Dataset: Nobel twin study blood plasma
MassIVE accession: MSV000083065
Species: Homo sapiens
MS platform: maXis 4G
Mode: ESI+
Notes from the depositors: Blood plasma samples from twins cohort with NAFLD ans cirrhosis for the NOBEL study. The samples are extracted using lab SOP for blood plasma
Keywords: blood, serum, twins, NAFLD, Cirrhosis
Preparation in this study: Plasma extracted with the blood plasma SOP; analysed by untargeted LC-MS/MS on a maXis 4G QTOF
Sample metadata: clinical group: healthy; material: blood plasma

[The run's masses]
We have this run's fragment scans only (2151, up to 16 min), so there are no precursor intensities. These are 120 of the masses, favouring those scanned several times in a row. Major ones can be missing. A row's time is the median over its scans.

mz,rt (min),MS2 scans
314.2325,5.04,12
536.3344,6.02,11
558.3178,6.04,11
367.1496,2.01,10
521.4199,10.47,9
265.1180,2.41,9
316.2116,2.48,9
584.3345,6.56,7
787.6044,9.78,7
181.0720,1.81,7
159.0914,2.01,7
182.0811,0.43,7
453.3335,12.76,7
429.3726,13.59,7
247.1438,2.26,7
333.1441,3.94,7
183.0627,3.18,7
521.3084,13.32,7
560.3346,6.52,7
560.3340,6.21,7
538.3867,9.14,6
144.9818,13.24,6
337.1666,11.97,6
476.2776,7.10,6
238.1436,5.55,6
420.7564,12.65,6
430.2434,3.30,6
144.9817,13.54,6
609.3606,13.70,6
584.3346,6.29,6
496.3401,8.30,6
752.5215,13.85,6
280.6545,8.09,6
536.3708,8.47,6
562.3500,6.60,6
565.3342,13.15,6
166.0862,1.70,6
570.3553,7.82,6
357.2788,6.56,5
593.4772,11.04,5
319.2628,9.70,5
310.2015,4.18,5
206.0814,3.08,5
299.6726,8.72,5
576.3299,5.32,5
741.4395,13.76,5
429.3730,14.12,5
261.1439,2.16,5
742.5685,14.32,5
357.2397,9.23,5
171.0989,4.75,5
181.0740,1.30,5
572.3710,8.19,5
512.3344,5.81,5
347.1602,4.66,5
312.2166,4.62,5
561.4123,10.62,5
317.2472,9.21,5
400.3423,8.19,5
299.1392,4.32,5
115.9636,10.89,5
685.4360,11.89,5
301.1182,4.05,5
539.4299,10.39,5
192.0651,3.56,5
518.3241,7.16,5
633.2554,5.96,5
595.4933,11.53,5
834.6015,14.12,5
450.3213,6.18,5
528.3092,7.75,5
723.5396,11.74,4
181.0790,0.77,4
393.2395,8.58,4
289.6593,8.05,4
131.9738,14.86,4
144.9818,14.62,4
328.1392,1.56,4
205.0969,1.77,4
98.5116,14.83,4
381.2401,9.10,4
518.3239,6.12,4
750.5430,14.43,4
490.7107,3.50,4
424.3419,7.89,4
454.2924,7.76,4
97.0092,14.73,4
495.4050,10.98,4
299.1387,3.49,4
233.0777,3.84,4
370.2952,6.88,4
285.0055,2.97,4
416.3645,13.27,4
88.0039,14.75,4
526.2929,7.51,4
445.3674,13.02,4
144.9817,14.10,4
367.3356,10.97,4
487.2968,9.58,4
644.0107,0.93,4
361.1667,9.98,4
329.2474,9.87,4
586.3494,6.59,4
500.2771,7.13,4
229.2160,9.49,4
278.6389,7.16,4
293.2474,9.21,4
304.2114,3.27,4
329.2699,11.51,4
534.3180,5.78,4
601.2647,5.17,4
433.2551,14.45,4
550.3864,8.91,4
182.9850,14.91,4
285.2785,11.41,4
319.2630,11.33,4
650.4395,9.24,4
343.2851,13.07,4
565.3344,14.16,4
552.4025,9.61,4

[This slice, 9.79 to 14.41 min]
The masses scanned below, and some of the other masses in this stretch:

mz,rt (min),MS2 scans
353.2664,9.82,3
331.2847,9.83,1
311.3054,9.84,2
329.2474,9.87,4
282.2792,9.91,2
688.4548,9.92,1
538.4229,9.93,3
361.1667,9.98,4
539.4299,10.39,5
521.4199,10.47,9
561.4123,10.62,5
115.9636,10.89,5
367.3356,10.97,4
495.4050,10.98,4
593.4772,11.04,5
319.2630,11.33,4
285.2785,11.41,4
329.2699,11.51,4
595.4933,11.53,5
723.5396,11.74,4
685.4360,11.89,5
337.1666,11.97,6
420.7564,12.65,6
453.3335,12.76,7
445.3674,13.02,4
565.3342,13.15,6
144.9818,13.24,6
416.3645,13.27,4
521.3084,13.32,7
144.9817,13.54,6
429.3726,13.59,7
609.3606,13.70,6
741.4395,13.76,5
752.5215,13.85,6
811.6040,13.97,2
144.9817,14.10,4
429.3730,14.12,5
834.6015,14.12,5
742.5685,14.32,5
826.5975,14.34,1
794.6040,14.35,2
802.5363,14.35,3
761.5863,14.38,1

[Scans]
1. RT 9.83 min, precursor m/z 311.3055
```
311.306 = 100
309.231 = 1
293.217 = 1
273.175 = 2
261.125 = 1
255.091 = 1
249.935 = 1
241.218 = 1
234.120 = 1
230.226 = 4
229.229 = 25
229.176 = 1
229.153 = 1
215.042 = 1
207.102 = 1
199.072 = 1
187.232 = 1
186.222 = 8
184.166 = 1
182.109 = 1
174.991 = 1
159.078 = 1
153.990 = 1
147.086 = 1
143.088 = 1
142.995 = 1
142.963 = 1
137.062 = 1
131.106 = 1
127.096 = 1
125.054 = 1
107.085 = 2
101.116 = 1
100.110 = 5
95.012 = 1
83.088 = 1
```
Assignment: Best ion formula, uncertain: C19H39N2O+. A better scan would help confirm this.

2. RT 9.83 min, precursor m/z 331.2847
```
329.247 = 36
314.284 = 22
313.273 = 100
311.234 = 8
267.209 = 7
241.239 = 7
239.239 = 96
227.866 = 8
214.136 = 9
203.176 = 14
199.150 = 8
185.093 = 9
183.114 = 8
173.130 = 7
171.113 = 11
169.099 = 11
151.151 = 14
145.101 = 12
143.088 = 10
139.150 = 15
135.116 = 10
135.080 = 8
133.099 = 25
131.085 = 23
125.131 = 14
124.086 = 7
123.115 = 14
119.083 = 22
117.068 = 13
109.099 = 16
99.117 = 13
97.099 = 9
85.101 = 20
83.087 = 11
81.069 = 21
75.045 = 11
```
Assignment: Tentatively the lipid MG 16:0 (C19H38O4, [M+H]+).

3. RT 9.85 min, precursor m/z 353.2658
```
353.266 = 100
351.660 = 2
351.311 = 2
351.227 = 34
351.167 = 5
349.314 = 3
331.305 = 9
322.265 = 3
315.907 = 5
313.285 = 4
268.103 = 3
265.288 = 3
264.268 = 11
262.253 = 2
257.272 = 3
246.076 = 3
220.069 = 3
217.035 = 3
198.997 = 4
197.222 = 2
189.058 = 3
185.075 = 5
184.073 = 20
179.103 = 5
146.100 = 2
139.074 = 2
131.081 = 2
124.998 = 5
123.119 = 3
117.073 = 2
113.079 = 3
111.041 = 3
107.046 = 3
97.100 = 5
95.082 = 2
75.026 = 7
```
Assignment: Appears at about the same time as scan 2, and together they fit one molecule, C19H38O4, as [M+H]+ there and [M+Na]+ here. Without that clue: Small ions: 131.081 C5H11N2O2+, 97.100 C7H13+. Formula: undetermined. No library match.

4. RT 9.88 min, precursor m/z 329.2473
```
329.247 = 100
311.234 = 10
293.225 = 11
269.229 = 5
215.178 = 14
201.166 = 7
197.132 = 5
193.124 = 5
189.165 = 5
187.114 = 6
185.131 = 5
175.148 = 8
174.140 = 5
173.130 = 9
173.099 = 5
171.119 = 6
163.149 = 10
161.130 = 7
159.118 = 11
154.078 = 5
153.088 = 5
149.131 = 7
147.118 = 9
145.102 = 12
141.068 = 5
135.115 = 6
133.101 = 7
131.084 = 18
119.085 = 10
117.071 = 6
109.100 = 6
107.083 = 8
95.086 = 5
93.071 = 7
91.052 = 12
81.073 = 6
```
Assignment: Composition C22H33O2+; not identified further.

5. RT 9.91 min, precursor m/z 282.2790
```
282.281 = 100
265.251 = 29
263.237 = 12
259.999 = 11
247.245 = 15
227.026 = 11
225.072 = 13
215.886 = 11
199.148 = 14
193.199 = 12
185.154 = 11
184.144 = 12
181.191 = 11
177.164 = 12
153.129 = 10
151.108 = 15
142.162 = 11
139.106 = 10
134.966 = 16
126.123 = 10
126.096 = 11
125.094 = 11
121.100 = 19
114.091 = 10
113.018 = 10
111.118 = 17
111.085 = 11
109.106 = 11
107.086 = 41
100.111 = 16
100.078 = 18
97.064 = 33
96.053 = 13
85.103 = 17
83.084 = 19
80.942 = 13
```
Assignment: Precursor loses NH3 to 265.251. Small ions: 114.091 C6H12NO+, 100.111 C6H14N+. Formula: undetermined. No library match.

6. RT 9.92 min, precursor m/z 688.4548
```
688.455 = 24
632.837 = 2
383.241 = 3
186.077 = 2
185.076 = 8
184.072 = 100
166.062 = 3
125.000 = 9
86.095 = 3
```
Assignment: Probably PS O-30:3, C36H66NO9P, as [M+H]+.
Peak formulas, by exact mass:
688.455 = precursor
125.000 = C2H6O4P+

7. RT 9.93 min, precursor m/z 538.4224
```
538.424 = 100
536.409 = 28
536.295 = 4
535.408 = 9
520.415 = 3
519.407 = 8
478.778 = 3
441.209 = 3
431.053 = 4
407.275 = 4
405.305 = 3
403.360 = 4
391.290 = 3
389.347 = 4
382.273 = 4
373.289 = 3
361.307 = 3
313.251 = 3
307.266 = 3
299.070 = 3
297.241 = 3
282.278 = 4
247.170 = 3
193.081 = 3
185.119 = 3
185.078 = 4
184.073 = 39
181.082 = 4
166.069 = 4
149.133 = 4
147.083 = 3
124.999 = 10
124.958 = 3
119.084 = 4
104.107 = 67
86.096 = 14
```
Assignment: Tentatively the lipid LPC O-20:0 (C28H60NO6P, [M+H]+).
Peak formulas, by exact mass:
538.424 = precursor
282.278 = C18H36NO+
149.133 = C11H17+
124.999 = C2H6O4P+
104.107 = C5H14NO+
86.096 = C5H12N+

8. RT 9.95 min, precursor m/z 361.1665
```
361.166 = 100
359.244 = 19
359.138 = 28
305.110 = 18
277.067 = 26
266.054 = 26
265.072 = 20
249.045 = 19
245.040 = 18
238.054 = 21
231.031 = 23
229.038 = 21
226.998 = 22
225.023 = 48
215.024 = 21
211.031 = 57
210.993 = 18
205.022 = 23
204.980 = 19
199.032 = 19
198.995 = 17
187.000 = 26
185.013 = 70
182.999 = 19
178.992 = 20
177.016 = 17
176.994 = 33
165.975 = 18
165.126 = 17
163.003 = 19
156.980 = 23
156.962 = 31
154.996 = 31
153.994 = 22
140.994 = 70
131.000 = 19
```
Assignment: Tentatively CC(C)(C)n1cc(C(=O)O)c(=O)c2cc(F)c(N3CC4CC3CN4)nc21 (C18H21FN4O3, [M+H]+). Some main peaks are unassigned, so the spectrum may be mixed.

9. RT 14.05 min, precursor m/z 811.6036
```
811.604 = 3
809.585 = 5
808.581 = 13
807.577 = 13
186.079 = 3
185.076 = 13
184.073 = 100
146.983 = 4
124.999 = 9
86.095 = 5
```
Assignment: Lipid PC 38:4 (C46H84NO8P, [M+H]+); chains and positions are not fixed. What was isolated is the M+1 isotope of that ion.

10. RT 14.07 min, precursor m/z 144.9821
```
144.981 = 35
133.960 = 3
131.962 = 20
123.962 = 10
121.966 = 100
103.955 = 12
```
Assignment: Likely inorganic or metal-containing ion. A better scan would help confirm this.

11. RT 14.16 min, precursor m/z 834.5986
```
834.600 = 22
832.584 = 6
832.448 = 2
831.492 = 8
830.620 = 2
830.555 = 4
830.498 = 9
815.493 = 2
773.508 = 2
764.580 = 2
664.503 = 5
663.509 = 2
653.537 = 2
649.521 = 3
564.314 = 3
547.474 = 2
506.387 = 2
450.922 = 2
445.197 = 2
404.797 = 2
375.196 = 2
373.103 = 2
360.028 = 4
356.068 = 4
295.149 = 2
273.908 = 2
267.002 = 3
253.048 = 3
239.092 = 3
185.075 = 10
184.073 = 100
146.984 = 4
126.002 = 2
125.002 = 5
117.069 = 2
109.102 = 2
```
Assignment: Probably PC 40:6, C48H84NO8P, as [M+H]+.
Peak formulas, by exact mass:
834.600 = precursor
664.503 = C39H71NO5P+
146.984 = C4H4O4P+

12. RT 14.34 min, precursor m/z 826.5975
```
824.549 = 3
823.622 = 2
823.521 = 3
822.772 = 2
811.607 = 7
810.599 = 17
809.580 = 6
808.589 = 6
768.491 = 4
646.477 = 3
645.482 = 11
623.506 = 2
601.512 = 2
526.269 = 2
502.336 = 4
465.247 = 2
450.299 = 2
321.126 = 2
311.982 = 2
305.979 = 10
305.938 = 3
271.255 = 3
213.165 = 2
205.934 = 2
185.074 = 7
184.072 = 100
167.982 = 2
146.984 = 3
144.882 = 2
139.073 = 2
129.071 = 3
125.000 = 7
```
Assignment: Probably PC 38:4;O, C46H84NO9P, as [M+H]+. A better scan would help confirm this.
Peak formulas, by exact mass:
645.482 = C36H70O7P+
125.000 = C2H6O4P+

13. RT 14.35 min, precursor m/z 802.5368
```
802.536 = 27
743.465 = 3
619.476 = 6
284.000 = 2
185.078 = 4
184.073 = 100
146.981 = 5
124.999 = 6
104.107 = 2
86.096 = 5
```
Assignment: Best ion formula, uncertain: C44H78NNaO8P+.
Peak formulas, by exact mass:
802.536 = precursor
146.981 = C2H5NaO4P+
86.096 = C5H12N+

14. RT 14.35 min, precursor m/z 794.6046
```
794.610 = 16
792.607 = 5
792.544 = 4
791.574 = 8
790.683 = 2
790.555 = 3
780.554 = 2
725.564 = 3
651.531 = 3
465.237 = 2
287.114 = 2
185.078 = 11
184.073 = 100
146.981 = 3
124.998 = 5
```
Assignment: Probably PC O-38:5, C46H84NO7P, as [M+H]+. A better scan would help confirm this.
Peak formulas, by exact mass:
794.610 = precursor
124.998 = C2H6O4P+

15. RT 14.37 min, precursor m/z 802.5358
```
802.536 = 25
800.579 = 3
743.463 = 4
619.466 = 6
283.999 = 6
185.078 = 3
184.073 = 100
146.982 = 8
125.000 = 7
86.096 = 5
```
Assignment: Likely formula C46H76NO8P ([M+H]+, ion C46H77NO8P+).
Peak formulas, by exact mass:
802.536 = precursor
619.466 = C34H68O7P+
125.000 = C2H6O4P+
86.096 = C5H12N+

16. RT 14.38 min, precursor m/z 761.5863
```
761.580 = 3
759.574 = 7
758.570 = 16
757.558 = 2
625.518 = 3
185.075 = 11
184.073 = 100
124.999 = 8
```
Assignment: Probably PC 34:1, C42H82NO8P, as [M+H]+. What was isolated is the M+1 isotope of that ion.

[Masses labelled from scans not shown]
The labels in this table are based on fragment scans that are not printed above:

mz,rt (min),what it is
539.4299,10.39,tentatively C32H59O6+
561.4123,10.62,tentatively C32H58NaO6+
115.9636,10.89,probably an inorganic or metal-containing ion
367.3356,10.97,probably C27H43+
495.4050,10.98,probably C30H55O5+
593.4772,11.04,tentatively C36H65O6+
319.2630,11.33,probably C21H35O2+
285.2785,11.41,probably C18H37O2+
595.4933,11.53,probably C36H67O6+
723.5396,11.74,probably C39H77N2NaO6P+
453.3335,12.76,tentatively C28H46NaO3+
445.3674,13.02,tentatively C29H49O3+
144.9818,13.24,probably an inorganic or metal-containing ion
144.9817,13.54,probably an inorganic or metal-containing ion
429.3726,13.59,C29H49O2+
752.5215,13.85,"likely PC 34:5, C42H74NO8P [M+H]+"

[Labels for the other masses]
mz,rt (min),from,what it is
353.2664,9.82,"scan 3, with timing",probably [M+Na]+ of the molecule that gives 331.2847 (tentatively MG 16:0)
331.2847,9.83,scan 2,"tentatively MG 16:0, C19H38O4 [M+H]+"
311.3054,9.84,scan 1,tentatively C19H39N2O+
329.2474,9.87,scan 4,probably C22H33O2+
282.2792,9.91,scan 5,no label
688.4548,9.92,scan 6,"likely PS O-30:3, C36H66NO9P [M+H]+"
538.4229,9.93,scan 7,"tentatively LPC O-20:0, C28H60NO6P [M+H]+"
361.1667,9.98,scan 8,"tentatively CC(C)(C)n1cc(C(=O)O)c(=O)c2cc(F)c(N3CC4CC3CN4)nc21, C18H21FN4O3 [M+H]+ (the spectrum may be mixed)"
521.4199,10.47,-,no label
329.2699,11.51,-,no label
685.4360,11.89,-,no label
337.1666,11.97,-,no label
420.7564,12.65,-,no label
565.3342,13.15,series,"likely an ethoxylated polymer, in a series 44.026 Da apart in neutral mass"
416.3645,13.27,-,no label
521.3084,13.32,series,"likely an ethoxylated polymer, in a series 44.026 Da apart in neutral mass"
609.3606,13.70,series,"likely an ethoxylated polymer, in a series 44.026 Da apart in neutral mass"
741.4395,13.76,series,"likely an ethoxylated polymer, in a series 44.026 Da apart in neutral mass"
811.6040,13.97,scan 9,perhaps an isotope peak of C46H85NO8P+
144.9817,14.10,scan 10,probably an inorganic or metal-containing ion
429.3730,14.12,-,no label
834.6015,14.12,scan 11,"likely PC 40:6, C48H84NO8P [M+H]+"
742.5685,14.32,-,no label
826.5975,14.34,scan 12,"likely PC 38:4;O, C46H84NO9P [M+H]+"
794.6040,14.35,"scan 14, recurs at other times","likely PC O-38:5, C46H84NO7P [M+H]+ (perhaps background, or a peak's tail)"
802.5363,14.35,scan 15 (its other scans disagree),probably C46H76NO8P [M+H]+
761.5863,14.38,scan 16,perhaps an isotope peak of C42H83NO8P+

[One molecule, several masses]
- At 9.83 min, 2 masses probably come from one molecule, tentatively MG 16:0 (C19H38O4): 331.2847 [M+H]+ and 353.2664 [M+Na]+.